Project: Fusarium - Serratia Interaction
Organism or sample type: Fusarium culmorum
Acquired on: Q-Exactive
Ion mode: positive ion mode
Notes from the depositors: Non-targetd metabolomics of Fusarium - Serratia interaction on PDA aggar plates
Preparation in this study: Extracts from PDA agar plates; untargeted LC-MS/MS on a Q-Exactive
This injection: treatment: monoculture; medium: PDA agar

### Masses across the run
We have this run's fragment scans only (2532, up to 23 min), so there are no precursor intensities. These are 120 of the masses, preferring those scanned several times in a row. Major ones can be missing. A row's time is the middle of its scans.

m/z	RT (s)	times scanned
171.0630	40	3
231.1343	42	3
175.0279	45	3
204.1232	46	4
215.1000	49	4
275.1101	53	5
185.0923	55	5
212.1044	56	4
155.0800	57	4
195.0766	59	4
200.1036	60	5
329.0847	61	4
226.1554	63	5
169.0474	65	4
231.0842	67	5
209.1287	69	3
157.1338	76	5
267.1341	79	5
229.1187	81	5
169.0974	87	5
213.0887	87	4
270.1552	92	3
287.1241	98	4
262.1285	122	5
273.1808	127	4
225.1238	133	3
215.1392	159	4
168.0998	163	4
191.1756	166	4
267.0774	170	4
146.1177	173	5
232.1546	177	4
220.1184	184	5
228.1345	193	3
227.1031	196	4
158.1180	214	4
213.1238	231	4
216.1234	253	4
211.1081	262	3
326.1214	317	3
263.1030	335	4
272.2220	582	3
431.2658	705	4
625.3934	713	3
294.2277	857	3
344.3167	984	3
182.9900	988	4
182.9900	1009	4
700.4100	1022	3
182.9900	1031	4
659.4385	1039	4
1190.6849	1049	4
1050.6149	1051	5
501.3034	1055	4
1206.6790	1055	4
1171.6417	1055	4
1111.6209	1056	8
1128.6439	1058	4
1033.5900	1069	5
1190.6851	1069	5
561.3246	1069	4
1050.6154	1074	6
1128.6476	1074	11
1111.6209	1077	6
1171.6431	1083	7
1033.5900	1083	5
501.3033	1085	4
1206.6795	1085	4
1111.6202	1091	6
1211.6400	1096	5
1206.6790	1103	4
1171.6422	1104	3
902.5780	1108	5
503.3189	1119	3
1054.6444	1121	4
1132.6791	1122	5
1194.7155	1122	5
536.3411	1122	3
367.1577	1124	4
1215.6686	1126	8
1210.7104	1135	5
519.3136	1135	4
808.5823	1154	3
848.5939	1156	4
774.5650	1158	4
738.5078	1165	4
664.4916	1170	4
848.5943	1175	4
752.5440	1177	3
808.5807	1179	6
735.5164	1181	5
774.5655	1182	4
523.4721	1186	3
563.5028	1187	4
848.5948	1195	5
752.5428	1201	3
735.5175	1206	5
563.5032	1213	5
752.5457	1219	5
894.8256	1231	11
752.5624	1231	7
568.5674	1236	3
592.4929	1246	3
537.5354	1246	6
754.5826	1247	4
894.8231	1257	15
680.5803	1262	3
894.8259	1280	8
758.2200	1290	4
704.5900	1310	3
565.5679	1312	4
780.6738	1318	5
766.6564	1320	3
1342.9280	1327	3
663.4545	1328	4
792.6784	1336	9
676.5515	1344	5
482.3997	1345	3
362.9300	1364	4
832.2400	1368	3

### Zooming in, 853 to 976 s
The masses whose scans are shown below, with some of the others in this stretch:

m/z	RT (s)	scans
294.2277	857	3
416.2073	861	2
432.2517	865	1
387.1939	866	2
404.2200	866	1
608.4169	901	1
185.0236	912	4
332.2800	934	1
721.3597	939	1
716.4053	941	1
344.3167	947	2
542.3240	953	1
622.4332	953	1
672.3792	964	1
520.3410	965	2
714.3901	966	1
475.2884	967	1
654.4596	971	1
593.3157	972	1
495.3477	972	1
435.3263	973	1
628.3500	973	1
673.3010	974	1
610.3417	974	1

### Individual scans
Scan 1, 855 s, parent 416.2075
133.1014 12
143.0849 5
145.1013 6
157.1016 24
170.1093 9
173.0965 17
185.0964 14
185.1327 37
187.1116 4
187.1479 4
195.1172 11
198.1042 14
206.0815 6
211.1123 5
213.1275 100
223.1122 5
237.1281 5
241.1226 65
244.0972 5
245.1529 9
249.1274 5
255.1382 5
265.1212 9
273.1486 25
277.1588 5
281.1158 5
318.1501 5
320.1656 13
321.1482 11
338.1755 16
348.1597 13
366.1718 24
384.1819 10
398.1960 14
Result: [M+H]+ of C23H29NO6; a weak lead is CC=C(C=C(C)C=C(C)C=CC=C(C)C(=O)C1C(=O)NC2(O)CCOC12)C(=O)OC or something close to it. Class: Prenol lipids.
Peaks:
- 133.1014: C10H13+
- 143.0849: C11H11+
- 145.1013: C11H13+
- 157.1016: C12H13+
- 173.0965: C12H13O+
- 185.0964: C13H13O+
- 185.1327: C14H17+
- 187.1116: C13H15O+
- 187.1479: C14H19+
- 195.1172: C15H15+
- 198.1042: C14H14O+•
- 206.0815: C11H12NO3+
- 211.1123: C15H15O+
- 213.1275: C15H17O+
- 223.1122: C16H15O+
- 237.1281: C17H17O+
- 241.1226: C16H17O2+
- 244.0972: C14H14NO3+
- 245.1529: C16H21O2+
- 249.1274: C18H17O+
- 255.1382: C17H19O2+
- 273.1486: C17H21O3+
- 277.1588: C20H21O+
- 318.1501: C21H20NO2+
- 320.1656: C21H22NO2+
- 321.1482: C21H21O3+
- 338.1755: C21H24NO3+
- 348.1597: C22H22NO3+
- 384.1819: C22H26NO5+
- 398.1960: C23H28NO5+
Chance of each structure for C23H29NO6 [M+H]+:
- CC=C(C=C(C)C=C(C)C=CC=C(C)C(=O)C1C(=O)NC2(O)CCOC12)C(=O)OC (35%)
- other (65%)

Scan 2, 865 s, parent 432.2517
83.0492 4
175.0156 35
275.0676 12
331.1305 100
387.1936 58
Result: Losses from the precursor: C2H7N to 387.1936. Candidate ion formulas, none certain: C21H39NO6P+ 0.48. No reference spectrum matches.

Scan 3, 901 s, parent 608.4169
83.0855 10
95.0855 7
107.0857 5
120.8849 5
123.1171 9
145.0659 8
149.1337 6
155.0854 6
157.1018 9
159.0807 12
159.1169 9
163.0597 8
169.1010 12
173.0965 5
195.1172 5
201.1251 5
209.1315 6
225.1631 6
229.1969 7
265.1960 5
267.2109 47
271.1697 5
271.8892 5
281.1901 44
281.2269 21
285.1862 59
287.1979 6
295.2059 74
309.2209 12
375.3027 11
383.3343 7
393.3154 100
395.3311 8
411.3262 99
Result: Best ion formula, uncertain: C34H58NO8+.
Peaks:
- 83.0855: C6H11+
- 95.0855: C7H11+
- 107.0857: C8H11+
- 123.1171: C9H15+
- 155.0854: C12H11+
- 157.1018: C12H13+
- 159.0807: C11H11O+
- 159.1169: C12H15+
- 163.0597: C6H11O5+
- 169.1010: C13H13+
- 173.0965: C12H13O+
- 195.1172: C15H15+
- 225.1631: C17H21+
- 265.1960: C20H25+
- 267.2109: C20H27+
- 271.1697: C18H23O2+
- 281.1901: C20H25O+
- 281.2269: C21H29+
- 285.1862: C19H25O2+
- 295.2059: C21H27O+
- 309.2209: C22H29O+
- 395.3311: C28H43O+
- 411.3262: C28H43O2+

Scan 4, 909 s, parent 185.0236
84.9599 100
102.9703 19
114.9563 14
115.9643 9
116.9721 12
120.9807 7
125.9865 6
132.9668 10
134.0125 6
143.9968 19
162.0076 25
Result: Probably not a sample metabolite as such: calcium adduct ion, CaC5H9N2O3+.

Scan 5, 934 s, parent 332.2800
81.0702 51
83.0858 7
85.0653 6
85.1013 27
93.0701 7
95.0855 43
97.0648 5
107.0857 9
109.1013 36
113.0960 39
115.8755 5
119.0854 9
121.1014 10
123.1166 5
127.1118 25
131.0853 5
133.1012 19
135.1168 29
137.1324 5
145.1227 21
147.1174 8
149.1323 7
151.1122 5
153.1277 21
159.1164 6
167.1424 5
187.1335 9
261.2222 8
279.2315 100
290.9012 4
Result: Ion C18H38NO4+, likely [M+NH4]+ of C18H34O4; structure open.
Peaks:
- 81.0702: C6H9+
- 83.0858: C6H11+
- 85.0653: C5H9O+
- 85.1013: C6H13+
- 93.0701: C7H9+
- 95.0855: C7H11+
- 97.0648: C6H9O+
- 107.0857: C8H11+
- 109.1013: C8H13+
- 113.0960: C7H13O+
- 119.0854: C9H11+
- 121.1014: C9H13+
- 123.1166: C9H15+
- 127.1118: C8H15O+
- 131.0853: C10H11+
- 133.1012: C10H13+
- 135.1168: C10H15+
- 137.1324: C10H17+
- 145.1227: C8H17O2+
- 147.1174: C11H15+
- 149.1323: C11H17+
- 151.1122: C10H15O+
- 153.1277: C10H17O+
- 159.1164: C12H15+
- 167.1424: C11H19O+
- 187.1335: C10H19O3+
- 261.2222: C18H29O+
- 279.2315: C18H31O2+

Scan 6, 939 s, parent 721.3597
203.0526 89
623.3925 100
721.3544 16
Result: Candidate ion formulas, none certain: C36H58NaO11S+ 0.24. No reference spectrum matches.

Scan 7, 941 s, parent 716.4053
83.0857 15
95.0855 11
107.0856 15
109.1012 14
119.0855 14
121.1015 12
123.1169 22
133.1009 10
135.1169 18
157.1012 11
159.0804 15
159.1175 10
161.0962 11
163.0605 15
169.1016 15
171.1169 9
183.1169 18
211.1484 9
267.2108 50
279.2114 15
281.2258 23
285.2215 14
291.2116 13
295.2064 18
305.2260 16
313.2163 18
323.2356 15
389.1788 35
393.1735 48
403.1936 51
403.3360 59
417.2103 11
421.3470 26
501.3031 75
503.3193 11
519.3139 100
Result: Low-mass fragments fit 171.1169 C13H15+, 169.1016 C13H13+, 163.0605 C6H11O5+, 159.1175 C12H15+, 157.1012 C12H13+, 135.1169 C10H15+, 133.1009 C10H13+, 123.1169 C9H15+, 121.1015 C9H13+, 119.0855 C9H11+, 109.1012 C8H13+, 107.0856 C8H11+, 95.0855 C7H11+, 83.0857 C6H11+. No confident formula. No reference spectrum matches.

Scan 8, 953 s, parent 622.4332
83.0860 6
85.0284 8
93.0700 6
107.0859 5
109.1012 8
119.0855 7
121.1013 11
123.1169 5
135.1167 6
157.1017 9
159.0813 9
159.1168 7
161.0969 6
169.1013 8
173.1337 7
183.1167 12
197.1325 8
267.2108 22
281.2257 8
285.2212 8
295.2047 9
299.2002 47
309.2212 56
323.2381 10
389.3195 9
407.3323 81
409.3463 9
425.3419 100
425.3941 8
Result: Best ion formula, uncertain: C35H60NO8+.
Peaks:
- 83.0860: C6H11+
- 85.0284: C4H5O2+
- 93.0700: C7H9+
- 107.0859: C8H11+
- 109.1012: C8H13+
- 119.0855: C9H11+
- 121.1013: C9H13+
- 123.1169: C9H15+
- 135.1167: C10H15+
- 157.1017: C12H13+
- 159.0813: C11H11O+
- 159.1168: C12H15+
- 161.0969: C11H13O+
- 169.1013: C13H13+
- 183.1167: C14H15+
- 197.1325: C15H17+
- 267.2108: C20H27+
- 281.2257: C21H29+
- 285.2212: C20H29O+
- 299.2002: C20H27O2+
- 309.2212: C22H29O+
- 323.2381: C23H31O+
- 409.3463: C29H45O+
- 425.3419: C29H45O2+

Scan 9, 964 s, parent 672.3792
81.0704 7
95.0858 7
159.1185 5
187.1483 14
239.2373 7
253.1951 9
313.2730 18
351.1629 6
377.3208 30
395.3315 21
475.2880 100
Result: Best ion formula, uncertain: C34H58NO10S+.
Peaks:
- 81.0704: C6H9+
- 95.0858: C7H11+
- 187.1483: C14H19+
- 239.2373: C16H31O+
- 253.1951: C19H25+
- 313.2730: C19H37O3+
- 351.1629: C19H27O4S+
- 377.3208: C28H41+
- 395.3315: C28H43O+
- 475.2880: C28H43O4S+

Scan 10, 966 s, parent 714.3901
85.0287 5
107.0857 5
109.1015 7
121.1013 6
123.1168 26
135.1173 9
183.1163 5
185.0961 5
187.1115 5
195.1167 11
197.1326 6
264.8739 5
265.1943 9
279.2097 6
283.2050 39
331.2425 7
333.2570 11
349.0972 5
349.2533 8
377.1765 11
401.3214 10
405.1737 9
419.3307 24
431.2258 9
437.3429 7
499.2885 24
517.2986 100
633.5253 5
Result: Low-mass fragments fit 135.1173 C10H15+, 123.1168 C9H15+, 121.1013 C9H13+, 109.1015 C8H13+, 85.0287 C4H5O2+. No confident formula. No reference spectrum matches.

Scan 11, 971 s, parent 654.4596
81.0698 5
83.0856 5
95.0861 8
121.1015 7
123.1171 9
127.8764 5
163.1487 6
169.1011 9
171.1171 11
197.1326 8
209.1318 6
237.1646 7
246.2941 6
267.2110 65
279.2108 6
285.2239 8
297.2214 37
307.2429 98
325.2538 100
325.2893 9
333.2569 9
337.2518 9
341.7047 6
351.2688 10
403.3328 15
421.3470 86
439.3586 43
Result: Low-mass fragments fit 171.1171 C13H15+, 169.1011 C13H13+, 163.1487 C12H19+, 123.1171 C9H15+, 121.1015 C9H13+, 95.0861 C7H11+, 83.0856 C6H11+. No confident formula. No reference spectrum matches.

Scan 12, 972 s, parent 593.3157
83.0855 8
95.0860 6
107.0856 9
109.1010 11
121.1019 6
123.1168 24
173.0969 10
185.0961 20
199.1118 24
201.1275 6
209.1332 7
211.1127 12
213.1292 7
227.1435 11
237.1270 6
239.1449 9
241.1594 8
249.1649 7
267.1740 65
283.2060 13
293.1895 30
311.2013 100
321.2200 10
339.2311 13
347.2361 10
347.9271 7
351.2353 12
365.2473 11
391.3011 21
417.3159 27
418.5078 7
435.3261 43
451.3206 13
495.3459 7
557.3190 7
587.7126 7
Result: Candidate ion formulas, none certain: C32H51O6P2+ 0.56; C33H45N4O4S+ 0.13. Assuming C32H51O6P2+: assigned product ions: 451.3206 C30H43O3+, 435.3261 C30H43O2+, 417.3159 C30H41O+, 391.3011 C28H39O+, 365.2473 C25H33O2+, 311.2013 C21H27O2+, 293.1895 C21H25O+, 283.2060 C20H27O+, 267.1740 C19H23O+, 249.1649 C19H21+, 241.1594 C17H21O+, 237.1270 C17H17O+, 227.1435 C16H19O+, 211.1127 C15H15O+, 209.1332 C16H17+, 201.1275 C14H17O+, 199.1118 C14H15O+, 185.0961 C13H13O+, 173.0969 C12H13O+, 123.1168 C9H15+, 121.1019 C9H13+, 109.1010 C8H13+, 107.0856 C8H11+, 95.0860 C7H11+, 83.0855 C6H11+. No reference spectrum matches.

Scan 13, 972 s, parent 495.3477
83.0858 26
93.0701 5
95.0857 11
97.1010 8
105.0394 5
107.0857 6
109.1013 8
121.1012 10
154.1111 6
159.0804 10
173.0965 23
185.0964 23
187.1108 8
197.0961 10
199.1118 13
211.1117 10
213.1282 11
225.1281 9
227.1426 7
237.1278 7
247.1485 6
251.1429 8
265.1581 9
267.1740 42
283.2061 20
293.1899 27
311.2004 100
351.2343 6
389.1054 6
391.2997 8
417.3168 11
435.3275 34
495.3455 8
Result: Best ion formula, uncertain: C32H47O4+.
Peaks:
- 83.0858: C6H11+
- 93.0701: C7H9+
- 95.0857: C7H11+
- 97.1010: C7H13+
- 107.0857: C8H11+
- 109.1013: C8H13+
- 121.1012: C9H13+
- 159.0804: C11H11O+
- 173.0965: C12H13O+
- 185.0964: C13H13O+
- 197.0961: C14H13O+
- 199.1118: C14H15O+
- 211.1117: C15H15O+
- 213.1282: C15H17O+
- 225.1281: C16H17O+
- 227.1426: C16H19O+
- 237.1278: C17H17O+
- 247.1485: C19H19+
- 251.1429: C18H19O+
- 265.1581: C19H21O+
- 267.1740: C19H23O+
- 283.2061: C20H27O+
- 293.1899: C21H25O+
- 311.2004: C21H27O2+
- 391.2997: C28H39O+
- 417.3168: C30H41O+
- 435.3275: C30H43O2+
- 495.3455: C32H47O4+ (precursor)

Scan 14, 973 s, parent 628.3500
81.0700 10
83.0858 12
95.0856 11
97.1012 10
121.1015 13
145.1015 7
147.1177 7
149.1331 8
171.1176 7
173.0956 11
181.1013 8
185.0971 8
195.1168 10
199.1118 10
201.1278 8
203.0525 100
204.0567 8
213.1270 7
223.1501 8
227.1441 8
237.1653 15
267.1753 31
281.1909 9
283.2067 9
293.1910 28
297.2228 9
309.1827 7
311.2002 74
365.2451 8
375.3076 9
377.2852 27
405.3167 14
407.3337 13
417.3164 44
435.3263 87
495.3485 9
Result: Low-mass fragments fit 171.1176 C13H15+, 149.1331 C11H17+, 145.1015 C11H13+, 121.1015 C9H13+, 97.1012 C7H13+, 95.0856 C7H11+, 83.0858 C6H11+, 81.0700 C6H9+. No confident formula. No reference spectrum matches.

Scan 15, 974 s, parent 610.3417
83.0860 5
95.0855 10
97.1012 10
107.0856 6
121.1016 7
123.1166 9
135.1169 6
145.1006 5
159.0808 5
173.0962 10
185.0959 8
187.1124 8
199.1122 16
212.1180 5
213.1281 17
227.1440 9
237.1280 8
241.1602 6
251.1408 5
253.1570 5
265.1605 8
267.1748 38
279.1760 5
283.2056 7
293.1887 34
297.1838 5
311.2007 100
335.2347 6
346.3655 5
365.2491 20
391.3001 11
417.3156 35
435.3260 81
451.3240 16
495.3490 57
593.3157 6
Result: Low-mass fragments fit 135.1169 C10H15+, 123.1166 C9H15+, 121.1016 C9H13+, 107.0856 C8H11+, 97.1012 C7H13+, 95.0855 C7H11+, 83.0860 C6H11+. No confident formula. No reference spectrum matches.

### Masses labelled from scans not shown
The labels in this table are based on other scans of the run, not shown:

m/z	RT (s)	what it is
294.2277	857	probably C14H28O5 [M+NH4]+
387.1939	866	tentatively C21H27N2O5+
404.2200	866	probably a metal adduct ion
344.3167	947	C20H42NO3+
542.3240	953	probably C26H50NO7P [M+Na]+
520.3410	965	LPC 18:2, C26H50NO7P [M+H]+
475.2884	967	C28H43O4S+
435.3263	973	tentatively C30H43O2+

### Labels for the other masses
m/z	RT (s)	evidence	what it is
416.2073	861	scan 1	tentatively CC=C(C=C(C)C=C(C)C=CC=C(C)C(=O)C1C(=O)NC2(O)CCOC12)C(=O)OC or an isomer, C23H29NO6 [M+H]+
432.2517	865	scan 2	not assigned
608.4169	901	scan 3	tentatively C34H58NO8+
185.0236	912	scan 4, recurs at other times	probably a calcium adduct ion (perhaps background, or a peak's tail)
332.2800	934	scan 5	probably C18H34O4 [M+NH4]+
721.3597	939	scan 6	not assigned
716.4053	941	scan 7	not assigned
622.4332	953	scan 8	tentatively C35H60NO8+
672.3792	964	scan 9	tentatively C34H58NO10S+
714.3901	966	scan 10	not assigned
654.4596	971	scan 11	not assigned
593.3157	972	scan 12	not assigned
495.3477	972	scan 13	tentatively C32H47O4+
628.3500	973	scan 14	not assigned
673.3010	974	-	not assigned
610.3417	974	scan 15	not assigned